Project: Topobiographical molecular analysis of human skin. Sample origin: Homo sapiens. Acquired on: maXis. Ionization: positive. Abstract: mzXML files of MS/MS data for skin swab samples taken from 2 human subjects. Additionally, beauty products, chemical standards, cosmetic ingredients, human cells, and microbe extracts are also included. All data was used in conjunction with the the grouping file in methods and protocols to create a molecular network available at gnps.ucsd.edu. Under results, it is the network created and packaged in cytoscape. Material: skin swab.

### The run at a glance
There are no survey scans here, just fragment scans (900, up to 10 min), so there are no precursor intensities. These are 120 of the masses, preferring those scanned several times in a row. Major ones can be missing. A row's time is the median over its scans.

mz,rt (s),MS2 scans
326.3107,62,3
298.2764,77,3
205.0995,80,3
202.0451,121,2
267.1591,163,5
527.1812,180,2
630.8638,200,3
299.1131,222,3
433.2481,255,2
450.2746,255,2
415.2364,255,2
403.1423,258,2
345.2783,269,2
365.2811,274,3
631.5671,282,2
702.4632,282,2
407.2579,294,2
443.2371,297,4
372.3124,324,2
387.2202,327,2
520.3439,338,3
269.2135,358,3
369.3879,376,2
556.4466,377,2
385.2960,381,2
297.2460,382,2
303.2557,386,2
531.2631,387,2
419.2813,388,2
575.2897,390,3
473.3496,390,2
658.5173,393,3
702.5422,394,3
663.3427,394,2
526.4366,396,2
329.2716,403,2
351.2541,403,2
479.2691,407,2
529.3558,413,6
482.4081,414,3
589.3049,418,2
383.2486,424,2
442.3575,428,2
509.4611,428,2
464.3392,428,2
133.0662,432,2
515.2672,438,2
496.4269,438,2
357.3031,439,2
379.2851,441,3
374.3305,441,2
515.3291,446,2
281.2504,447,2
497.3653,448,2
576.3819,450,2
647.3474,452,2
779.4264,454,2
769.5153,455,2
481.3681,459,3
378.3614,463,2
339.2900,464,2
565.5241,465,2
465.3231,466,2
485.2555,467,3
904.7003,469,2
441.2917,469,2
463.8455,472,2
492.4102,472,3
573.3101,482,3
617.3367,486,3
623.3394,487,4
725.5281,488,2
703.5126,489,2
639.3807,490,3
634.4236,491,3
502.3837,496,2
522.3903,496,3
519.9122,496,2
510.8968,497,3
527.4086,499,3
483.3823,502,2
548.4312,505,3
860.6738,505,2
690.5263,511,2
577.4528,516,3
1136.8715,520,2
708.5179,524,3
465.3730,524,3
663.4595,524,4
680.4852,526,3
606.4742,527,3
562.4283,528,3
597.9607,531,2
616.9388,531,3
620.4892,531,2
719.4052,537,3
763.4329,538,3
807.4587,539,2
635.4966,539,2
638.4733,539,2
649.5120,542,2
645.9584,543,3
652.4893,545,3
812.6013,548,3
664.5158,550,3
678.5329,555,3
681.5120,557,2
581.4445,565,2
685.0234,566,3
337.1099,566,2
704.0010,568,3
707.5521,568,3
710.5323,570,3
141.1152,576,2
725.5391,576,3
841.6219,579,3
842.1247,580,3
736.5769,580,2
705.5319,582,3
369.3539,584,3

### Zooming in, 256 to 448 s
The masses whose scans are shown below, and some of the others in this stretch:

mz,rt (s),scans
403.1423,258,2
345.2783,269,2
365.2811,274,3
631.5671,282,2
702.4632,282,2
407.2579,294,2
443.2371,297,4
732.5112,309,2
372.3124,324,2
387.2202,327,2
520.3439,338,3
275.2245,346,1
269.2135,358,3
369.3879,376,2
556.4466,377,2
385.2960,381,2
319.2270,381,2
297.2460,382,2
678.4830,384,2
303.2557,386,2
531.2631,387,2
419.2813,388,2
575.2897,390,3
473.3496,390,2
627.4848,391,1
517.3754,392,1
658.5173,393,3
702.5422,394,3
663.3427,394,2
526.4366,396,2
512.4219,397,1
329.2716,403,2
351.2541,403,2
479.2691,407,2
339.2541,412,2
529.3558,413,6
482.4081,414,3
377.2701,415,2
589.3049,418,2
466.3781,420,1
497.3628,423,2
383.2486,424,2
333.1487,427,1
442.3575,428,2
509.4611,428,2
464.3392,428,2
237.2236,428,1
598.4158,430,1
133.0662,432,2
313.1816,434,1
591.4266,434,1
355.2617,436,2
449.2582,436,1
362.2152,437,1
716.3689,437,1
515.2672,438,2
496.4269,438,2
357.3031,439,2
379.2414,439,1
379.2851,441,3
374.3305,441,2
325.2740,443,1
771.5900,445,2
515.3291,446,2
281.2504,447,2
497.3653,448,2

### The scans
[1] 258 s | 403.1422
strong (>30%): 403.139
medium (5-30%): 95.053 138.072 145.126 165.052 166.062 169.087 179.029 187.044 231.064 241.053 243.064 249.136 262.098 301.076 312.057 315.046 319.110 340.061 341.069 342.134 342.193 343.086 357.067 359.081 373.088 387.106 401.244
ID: Best ion formula, uncertain: C21H23O8+. A better scan would help confirm this.

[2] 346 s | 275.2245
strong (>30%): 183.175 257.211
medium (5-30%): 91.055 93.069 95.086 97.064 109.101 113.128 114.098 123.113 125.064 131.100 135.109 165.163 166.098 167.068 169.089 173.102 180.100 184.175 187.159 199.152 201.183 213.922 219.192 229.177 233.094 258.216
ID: Tentatively the lipid MG 12:0 (C15H30O4, [M+H]+). Confidence 0.58.
Assigned peaks: 257.211: C15H29O3+ (loss of H2O); 229.177: C13H25O3+ (loss of C2H6O); 219.192: C12H27O3+ (loss of C3H4O); 201.183: C12H25O2+ (loss of C3H6O2); 183.175: C12H23O+ (loss of C3H8O3); 165.163: C12H21+; 109.101: C8H13+; 97.064: C6H9O+; 95.086: C7H11+; 93.069: C7H9+; 91.055: C7H7+

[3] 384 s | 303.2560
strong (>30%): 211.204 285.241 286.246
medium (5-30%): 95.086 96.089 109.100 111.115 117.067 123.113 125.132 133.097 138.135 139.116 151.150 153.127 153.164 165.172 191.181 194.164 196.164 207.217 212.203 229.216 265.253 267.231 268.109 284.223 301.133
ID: Tentatively the lipid MG 14:0 (C17H34O4, [M+H]+). Confidence 0.58.
Assigned peaks: 285.241: C17H33O3+ (loss of H2O); 267.231: C17H31O2+ (loss of 2 H2O); 229.216: C14H29O2+ (loss of C3H6O2); 211.204: C14H27O+ (loss of C3H8O3); 191.181: C14H23+; 153.164: C11H21+ (loss of C6H14O4); 153.127: C10H17O+; 125.132: C9H17+ (loss of C8H18O4); 111.115: C8H15+ (loss of C9H20O4); 109.100: C8H13+; 95.086: C7H11+

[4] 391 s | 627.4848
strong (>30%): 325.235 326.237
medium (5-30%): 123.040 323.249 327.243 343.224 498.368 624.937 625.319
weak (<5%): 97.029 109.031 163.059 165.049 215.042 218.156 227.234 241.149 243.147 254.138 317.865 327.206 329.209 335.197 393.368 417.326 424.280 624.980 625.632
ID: Elutes with scan 3, and the two masses fit one molecule, C17H34O4, as [M+H]+ there and [2M+Na]+ here. That would make the ion C34H68NaO8+.
Assigned peaks: 227.234: C15H31O+; 163.059: C6H11O5+; 123.040: C5H8NaO2+; 97.029: C5H5O2+

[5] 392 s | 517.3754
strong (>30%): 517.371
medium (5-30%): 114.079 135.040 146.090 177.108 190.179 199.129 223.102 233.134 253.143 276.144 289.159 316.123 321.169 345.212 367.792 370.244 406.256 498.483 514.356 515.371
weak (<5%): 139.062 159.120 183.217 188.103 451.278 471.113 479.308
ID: Best ion formula, uncertain: C26H54NaO8+. This ion alone may not settle the call.

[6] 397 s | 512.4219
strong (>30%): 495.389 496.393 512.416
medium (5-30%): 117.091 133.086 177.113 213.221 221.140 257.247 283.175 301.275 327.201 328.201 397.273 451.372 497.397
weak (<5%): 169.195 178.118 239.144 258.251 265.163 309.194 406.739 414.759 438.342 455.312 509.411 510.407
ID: [M+NH4]+ of C26H54O8; a weak lead is Dodecylheptaglycol, CCCCCCCCCCCCOCCOCCOCCOCCOCCOCCOCCO or something close to it. Confidence 0.50.
Chance of each structure for C26H54O8 [M+NH4]+: 0.42 Dodecylheptaglycol, CCCCCCCCCCCCOCCOCCOCCOCCOCCOCCOCCO; 0.58 something else
Assigned peaks: 512.416: C26H58NO8+ precursor; 495.389: C26H55O8+ (loss of NH3); 397.273: C19H41O8+ (loss of C7H17N); 327.201: C14H31O8+ (loss of C12H27N); 283.175: C12H27O7+; 265.163: C12H25O6+; 257.247: C16H33O2+; 213.221: C14H29O+; 177.113: C8H17O4+; 169.195: C12H25+; 133.086: C6H13O3+; 117.091: C6H13O2+

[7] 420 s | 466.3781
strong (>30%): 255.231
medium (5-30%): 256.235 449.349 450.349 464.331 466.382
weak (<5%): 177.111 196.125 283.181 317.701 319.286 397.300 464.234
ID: [M+NH4]+ of C24H48O7; a weak lead is CCCCCCCCCCCCCC(=O)OCCOCCOCCOCCOCCO or something close to it. Confidence 0.61.
Assigned peaks: 449.349: C24H49O7+ (loss of NH3); 255.231: C16H31O2+

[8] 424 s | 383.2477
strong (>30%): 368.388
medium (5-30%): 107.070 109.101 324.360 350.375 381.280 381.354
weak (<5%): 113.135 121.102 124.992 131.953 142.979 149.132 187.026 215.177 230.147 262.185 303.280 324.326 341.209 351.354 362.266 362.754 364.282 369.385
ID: Best ion formula, uncertain: C18H39O6S+. A better scan would help confirm this. Some main peaks are unassigned, so the spectrum may be mixed.

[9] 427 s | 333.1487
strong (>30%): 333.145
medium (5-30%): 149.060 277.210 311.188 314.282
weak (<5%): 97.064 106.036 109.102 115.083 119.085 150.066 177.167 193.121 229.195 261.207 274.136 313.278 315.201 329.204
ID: Best ion formula, uncertain: C20H22NaO3+. This ion alone may not settle the call.

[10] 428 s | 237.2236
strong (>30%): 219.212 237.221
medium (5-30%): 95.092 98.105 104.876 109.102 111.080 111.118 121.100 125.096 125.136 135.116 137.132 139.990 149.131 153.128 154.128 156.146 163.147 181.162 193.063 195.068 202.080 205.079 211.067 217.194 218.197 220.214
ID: Best ion formula, uncertain: C16H29O+.

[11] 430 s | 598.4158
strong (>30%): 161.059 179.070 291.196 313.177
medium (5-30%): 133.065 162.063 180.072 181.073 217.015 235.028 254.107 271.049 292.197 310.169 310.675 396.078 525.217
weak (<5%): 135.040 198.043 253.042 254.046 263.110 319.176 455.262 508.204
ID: [2M+NH4]+ of C18H26O3; best candidate, uncertain: Octinoxate, CCCCC(CC)COC(=O)C=Cc1ccc(OC)cc1. This ion alone may not settle the call. Confidence 0.66.
Assigned peaks: 313.177: C20H25O3+; 291.196: C18H27O3+; 254.046: C14H8NO4+; 179.070: C10H11O3+; 161.059: C10H9O2+; 133.065: C9H9O+

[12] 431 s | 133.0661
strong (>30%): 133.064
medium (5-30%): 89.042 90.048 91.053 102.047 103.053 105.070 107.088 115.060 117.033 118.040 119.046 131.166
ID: Likely formula C9H8O ([M+H]+, ion C9H9O+). Confidence 0.90.
Chance of each structure for C9H8O [M+H]+: 0.34 1-Eth-1-ynyl-4-methoxybenzene, C#Cc1ccc(OC)cc1; 0.66 something else
Assigned peaks: 133.064: C9H9O+ precursor; 117.033: C8H5O+ (loss of CH4); 105.070: C8H9+ (loss of CO); 103.053: C8H7+ (loss of CH2O); 91.053: C7H7+ (loss of C2H2O)

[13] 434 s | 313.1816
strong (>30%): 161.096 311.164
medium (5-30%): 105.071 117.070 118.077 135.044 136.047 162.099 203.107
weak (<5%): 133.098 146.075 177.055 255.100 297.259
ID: Elutes with scan 11, and together they fit one molecule, C18H26O3, as [2M+NH4]+ there and [M+Na]+ here. Without that clue: Best ion formula, uncertain: C20H25O3+.

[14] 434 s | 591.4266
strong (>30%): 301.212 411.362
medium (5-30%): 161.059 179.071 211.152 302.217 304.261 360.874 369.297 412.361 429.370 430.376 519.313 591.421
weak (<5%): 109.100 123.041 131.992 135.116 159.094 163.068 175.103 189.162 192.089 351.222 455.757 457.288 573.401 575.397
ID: Best ion formula, uncertain: C35H59O7+. Confidence 0.60.
Assigned peaks: 591.421: C35H59O7+ precursor; 575.397: C34H55O7+ (loss of CH4); 429.370: C29H49O2+ (loss of C6H10O5); 411.362: C29H47O+ (loss of C6H12O6); 369.297: C22H41O4+; 301.212: C20H29O2+; 189.162: C14H21+; 179.071: C10H11O3+; 161.059: C10H9O2+; 135.116: C10H15+; 109.100: C8H13+

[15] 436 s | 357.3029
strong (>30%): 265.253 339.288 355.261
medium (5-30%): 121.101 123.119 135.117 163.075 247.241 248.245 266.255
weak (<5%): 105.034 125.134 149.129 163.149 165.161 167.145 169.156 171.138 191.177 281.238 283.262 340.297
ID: Best ion formula, uncertain: C21H41O4+. A better scan would help confirm this.

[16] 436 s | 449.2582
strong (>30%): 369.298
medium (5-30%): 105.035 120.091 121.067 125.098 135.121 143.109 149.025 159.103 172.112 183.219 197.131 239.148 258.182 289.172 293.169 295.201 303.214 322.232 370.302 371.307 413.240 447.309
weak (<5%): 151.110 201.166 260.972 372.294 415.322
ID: Likely 2-[2-(2-tetradecoxyethoxy)ethoxy]ethyl hydrogen sulfate, CCCCCCCCCCCCCCOCCOCCOCCOS(=O)(=O)O or a close isomer (C20H42O7S, [M+Na]+). A better scan would help confirm this. Confidence 0.71.
Assigned peaks: 369.298: C20H42NaO4+ (loss of SO3); 303.214: C16H31O5+; 201.166: C12H25S+; 149.025: C5H9O3S+; 121.067: C5H13OS+; 105.035: C4H9OS+

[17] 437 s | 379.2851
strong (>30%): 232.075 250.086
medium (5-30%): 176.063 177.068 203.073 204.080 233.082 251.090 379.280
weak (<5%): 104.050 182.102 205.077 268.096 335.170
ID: Best ion formula, uncertain: C21H40NaO4+. This ion alone may not settle the call. Some main peaks are unassigned, so the spectrum may be mixed.

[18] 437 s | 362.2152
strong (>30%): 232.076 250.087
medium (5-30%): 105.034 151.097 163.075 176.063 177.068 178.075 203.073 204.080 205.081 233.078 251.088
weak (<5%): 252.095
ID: Best structure, with high confidence: Octocrylene, CCCCC(CC)COC(=O)C(C#N)=C(c1ccccc1)c1ccccc1 (C24H27NO2, [M+H]+). Confidence 0.91. Class: Benzene and substituted derivatives.
Chance of each structure for C24H27NO2 [M+H]+: 0.91 Octocrylene, CCCCC(CC)COC(=O)C(C#N)=C(c1ccccc1)c1ccccc1; 0.09 something else
Assigned peaks: 250.087: C16H12NO2+ (loss of C8H16); 232.076: C16H10NO+ (loss of C8H18O); 204.080: C15H10N+ (loss of C9H18O2); 177.068: C14H9+ (loss of C10H19NO2); 163.075: C10H11O2+ (loss of C14H17N); 105.034: C7H5O+

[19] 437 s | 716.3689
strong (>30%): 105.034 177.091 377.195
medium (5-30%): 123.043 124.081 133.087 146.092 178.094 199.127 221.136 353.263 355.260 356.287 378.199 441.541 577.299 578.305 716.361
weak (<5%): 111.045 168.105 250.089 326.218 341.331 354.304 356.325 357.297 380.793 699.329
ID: Best ion formula, uncertain: C38H54NO12+. This ion alone may not settle the call. Confidence 0.57.
Assigned peaks: 716.361: C38H54NO12+ precursor; 699.329: C38H51O12+ (loss of NH3); 578.305: C34H44NO7+ (loss of C4H10O5); 577.299: C31H45O10+ (loss of C7H9NO2); 377.195: C21H29O6+; 357.297: C21H41O4+; 355.260: C24H35O2+; 353.263: C21H37O4+; 250.089: C9H16NO7+; 221.136: C10H21O5+; 177.091: C11H13O2+; 133.087: C6H13O3+; 123.043: C7H7O2+; 105.034: C7H5O+

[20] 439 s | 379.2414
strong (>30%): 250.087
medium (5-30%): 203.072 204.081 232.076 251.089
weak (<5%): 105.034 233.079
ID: Comes out with scan 18, and together they fit one molecule, C24H27NO2, as [M+H]+ there and [M+NH4]+ here. [M+NH4]+ of C24H27NO2, probably Octocrylene, CCCCC(CC)COC(=O)C(C#N)=C(c1ccccc1)c1ccccc1. Confidence 0.78.
Chance of each structure for C24H27NO2 [M+NH4]+: 0.78 Octocrylene, CCCCC(CC)COC(=O)C(C#N)=C(c1ccccc1)c1ccccc1; 0.04 octan-2-yl 2-cyano-3,3-diphenylprop-2-enoate, CCCCCCC(C)OC(=O)C(C#N)=C(c1ccccc1)c1ccccc1; 0.18 something else
Assigned peaks: 250.087: C16H12NO2+ (loss of C8H19N); 204.081: C15H10N+ (loss of C9H21NO2); 105.034: C7H5O+

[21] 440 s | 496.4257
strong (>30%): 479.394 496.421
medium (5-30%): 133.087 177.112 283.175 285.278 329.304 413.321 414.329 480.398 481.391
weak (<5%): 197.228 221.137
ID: [M+NH4]+ of C26H54O7; a weak lead is 3,6,9,12,15,18-Hexaoxadotriacontan-1-ol, CCCCCCCCCCCCCCOCCOCCOCCOCCOCCOCCO or something close to it. Confidence 0.64.
Assigned peaks: 496.421: C26H58NO7+ precursor; 479.394: C26H55O7+ (loss of NH3); 283.175: C12H27O7+

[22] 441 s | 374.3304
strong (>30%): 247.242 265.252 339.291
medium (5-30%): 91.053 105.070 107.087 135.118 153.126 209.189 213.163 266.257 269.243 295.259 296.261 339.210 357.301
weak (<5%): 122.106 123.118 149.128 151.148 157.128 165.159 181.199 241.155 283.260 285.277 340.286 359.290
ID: Best ion formula, uncertain: C21H44NO4+. Confidence 0.64.
Assigned peaks: 357.301: C21H41O4+ (loss of NH3); 340.286: C20H38NO3+; 339.291: C21H39O3+ (loss of H2O + NH3); 295.259: C19H35O2+; 285.277: C18H37O2+ (loss of C3H7NO2); 283.260: C18H35O2+ (loss of C3H9NO2); 269.243: C17H33O2+ (loss of C4H11NO2); 265.252: C18H33O+; 247.242: C18H31+; 153.126: C10H17O+; 151.148: C11H19+; 135.118: C10H15+; 107.087: C8H11+; 105.070: C8H9+; 91.053: C7H7+

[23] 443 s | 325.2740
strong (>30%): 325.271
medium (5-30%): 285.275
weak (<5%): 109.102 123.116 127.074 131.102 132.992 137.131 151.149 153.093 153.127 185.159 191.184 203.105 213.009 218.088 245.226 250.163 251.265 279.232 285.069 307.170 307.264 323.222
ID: Best ion formula, uncertain: C20H37O3+. A better scan would help confirm this.

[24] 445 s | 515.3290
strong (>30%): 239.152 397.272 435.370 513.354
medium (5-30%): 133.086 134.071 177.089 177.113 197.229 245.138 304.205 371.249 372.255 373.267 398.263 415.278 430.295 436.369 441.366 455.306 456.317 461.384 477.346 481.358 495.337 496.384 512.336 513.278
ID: Best ion formula, uncertain: C24H51O9S+. A better scan would help confirm this.

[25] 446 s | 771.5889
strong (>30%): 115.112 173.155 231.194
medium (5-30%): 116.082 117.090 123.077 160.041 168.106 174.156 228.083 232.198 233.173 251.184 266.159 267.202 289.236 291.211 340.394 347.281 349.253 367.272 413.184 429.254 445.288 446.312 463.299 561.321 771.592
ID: Best ion formula, uncertain: C40H83O13+. A better scan would help confirm this. Confidence 0.77.
Chance of each structure for C40H82O13 [M+H]+: 0.15 CCCCOC(C)COC(C)COC(C)COC(C)COC(C)COC(C)COC(C)COC(C)COC(C)COC(C)COC(C)COC(C)CO; 0.10 CCCCOCC(C)OCC(C)OCC(C)OCC(C)OCC(C)OCC(C)OCC(C)OCC(C)OCC(C)OCC(C)OCC(C)OCC(C)O; 0.03 CCCCOCCCOCCCOCCCOCCCOCCCOCCCOCCCOCCCOCCCOCCCOCCCOCCCO; 0.72 something else
Assigned peaks: 347.281: C19H39O5+; 291.211: C22H27+; 289.236: C16H33O4+; 251.184: C12H27O5+; 233.173: C12H25O4+; 231.194: C13H27O3+; 173.155: C10H21O2+; 117.090: C6H13O2+; 115.112: C7H15O+

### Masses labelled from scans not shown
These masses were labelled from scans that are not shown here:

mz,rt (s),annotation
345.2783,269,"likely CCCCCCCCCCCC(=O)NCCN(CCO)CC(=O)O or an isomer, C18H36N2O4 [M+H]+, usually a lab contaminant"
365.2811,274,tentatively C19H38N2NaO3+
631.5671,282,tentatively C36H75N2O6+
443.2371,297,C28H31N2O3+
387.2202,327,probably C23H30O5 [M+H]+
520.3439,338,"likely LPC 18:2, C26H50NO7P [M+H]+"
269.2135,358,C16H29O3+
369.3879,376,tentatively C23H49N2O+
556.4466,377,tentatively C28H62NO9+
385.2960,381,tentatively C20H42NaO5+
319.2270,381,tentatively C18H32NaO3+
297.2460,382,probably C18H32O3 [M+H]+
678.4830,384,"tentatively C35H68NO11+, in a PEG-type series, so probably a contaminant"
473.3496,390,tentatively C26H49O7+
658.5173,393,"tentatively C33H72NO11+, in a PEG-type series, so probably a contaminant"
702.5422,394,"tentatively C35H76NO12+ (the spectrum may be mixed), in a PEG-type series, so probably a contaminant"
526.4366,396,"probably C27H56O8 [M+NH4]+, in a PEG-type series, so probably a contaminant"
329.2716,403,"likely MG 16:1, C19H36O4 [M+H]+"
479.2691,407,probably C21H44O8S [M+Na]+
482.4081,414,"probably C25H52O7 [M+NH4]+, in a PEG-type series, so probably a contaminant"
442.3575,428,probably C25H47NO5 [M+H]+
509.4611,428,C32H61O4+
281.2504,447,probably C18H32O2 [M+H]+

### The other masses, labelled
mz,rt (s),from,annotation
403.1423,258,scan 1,tentatively C21H23O8+
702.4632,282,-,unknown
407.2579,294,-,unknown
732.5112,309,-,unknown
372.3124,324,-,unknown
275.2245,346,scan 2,"tentatively MG 12:0, C15H30O4 [M+H]+"
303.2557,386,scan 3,"tentatively MG 14:0, C17H34O4 [M+H]+"
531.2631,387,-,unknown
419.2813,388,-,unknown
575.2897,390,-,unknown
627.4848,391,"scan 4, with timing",probably [2M+Na]+ of the molecule that gives 303.2557 (tentatively MG 14:0)
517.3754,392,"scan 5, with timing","probably [M+Na]+ of the molecule that gives 512.4219 (tentatively Dodecylheptaglycol or an isomer), usually a lab contaminant"
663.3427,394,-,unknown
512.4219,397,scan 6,"tentatively Dodecylheptaglycol or an isomer, C26H54O8 [M+NH4]+, usually a lab contaminant"
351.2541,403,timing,probably [M+Na]+ of the molecule that gives 329.2716 (likely MG 16:1)
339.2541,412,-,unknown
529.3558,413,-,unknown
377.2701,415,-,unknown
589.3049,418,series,"probably an ethoxylated polymer, one of a series with steps of C2H4O"
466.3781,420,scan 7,"tentatively CCCCCCCCCCCCCC(=O)OCCOCCOCCOCCOCCO or an isomer, C24H48O7 [M+NH4]+, usually a lab contaminant"
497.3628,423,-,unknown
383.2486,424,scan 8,tentatively C18H39O6S+ (the spectrum may be mixed)
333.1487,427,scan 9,tentatively C20H22NaO3+
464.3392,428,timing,probably [M+Na]+ of the molecule that gives 442.3575 (C25H47NO5)
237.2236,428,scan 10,tentatively C16H29O+
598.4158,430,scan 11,"tentatively Octinoxate, C18H26O3 [2M+NH4]+, usually a lab contaminant"
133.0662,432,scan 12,probably C9H8O [M+H]+
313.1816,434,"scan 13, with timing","tentatively C20H25O3+, though it may just be [M+Na]+ of the molecule that gives 598.4158 (tentatively Octinoxate), usually a lab contaminant"
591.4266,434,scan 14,tentatively C35H59O7+
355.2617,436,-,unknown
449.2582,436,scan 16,"likely 2-[2-(2-tetradecoxyethoxy)ethoxy]ethyl hydrogen sulfate or an isomer, C20H42O7S [M+Na]+, usually a lab contaminant"
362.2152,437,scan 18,"Octocrylene, C24H27NO2 [M+H]+, usually a lab contaminant"
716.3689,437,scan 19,tentatively C38H54NO12+
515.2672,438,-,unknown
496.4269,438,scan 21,"tentatively 3,6,9,12,15,18-Hexaoxadotriacontan-1-ol or an isomer, C26H54O7 [M+NH4]+, usually a lab contaminant"
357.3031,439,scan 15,tentatively C21H41O4+
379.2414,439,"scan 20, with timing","probably [M+NH4]+ of the molecule that gives 362.2152 (Octocrylene), usually a lab contaminant"
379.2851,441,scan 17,tentatively C21H40NaO4+ (the spectrum may be mixed)
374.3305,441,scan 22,tentatively C21H44NO4+
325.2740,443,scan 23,tentatively C20H37O3+
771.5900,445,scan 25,tentatively C40H83O13+
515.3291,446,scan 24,tentatively C24H51O9S+
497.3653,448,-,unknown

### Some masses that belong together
- At 386 s, 2 masses probably come from one molecule, tentatively MG 14:0 (C17H34O4): 303.2557 [M+H]+ and 627.4848 [2M+Na]+.
- At 397 s, 2 masses probably come from one molecule, tentatively Dodecylheptaglycol or an isomer (C26H54O8), usually a lab contaminant: 512.4219 [M+NH4]+ and 517.3754 [M+Na]+.
- At 403 s, 2 masses probably come from one molecule, likely MG 16:1 (C19H36O4): 329.2716 [M+H]+ and 351.2541 [M+Na]+.
- At 428 s, 2 masses probably come from one molecule, C25H47NO5: 442.3575 [M+H]+ and 464.3392 [M+Na]+.
- At 437 s, 2 masses probably come from one molecule, Octocrylene (C24H27NO2), usually a lab contaminant: 362.2152 [M+H]+ and 379.2414 [M+NH4]+.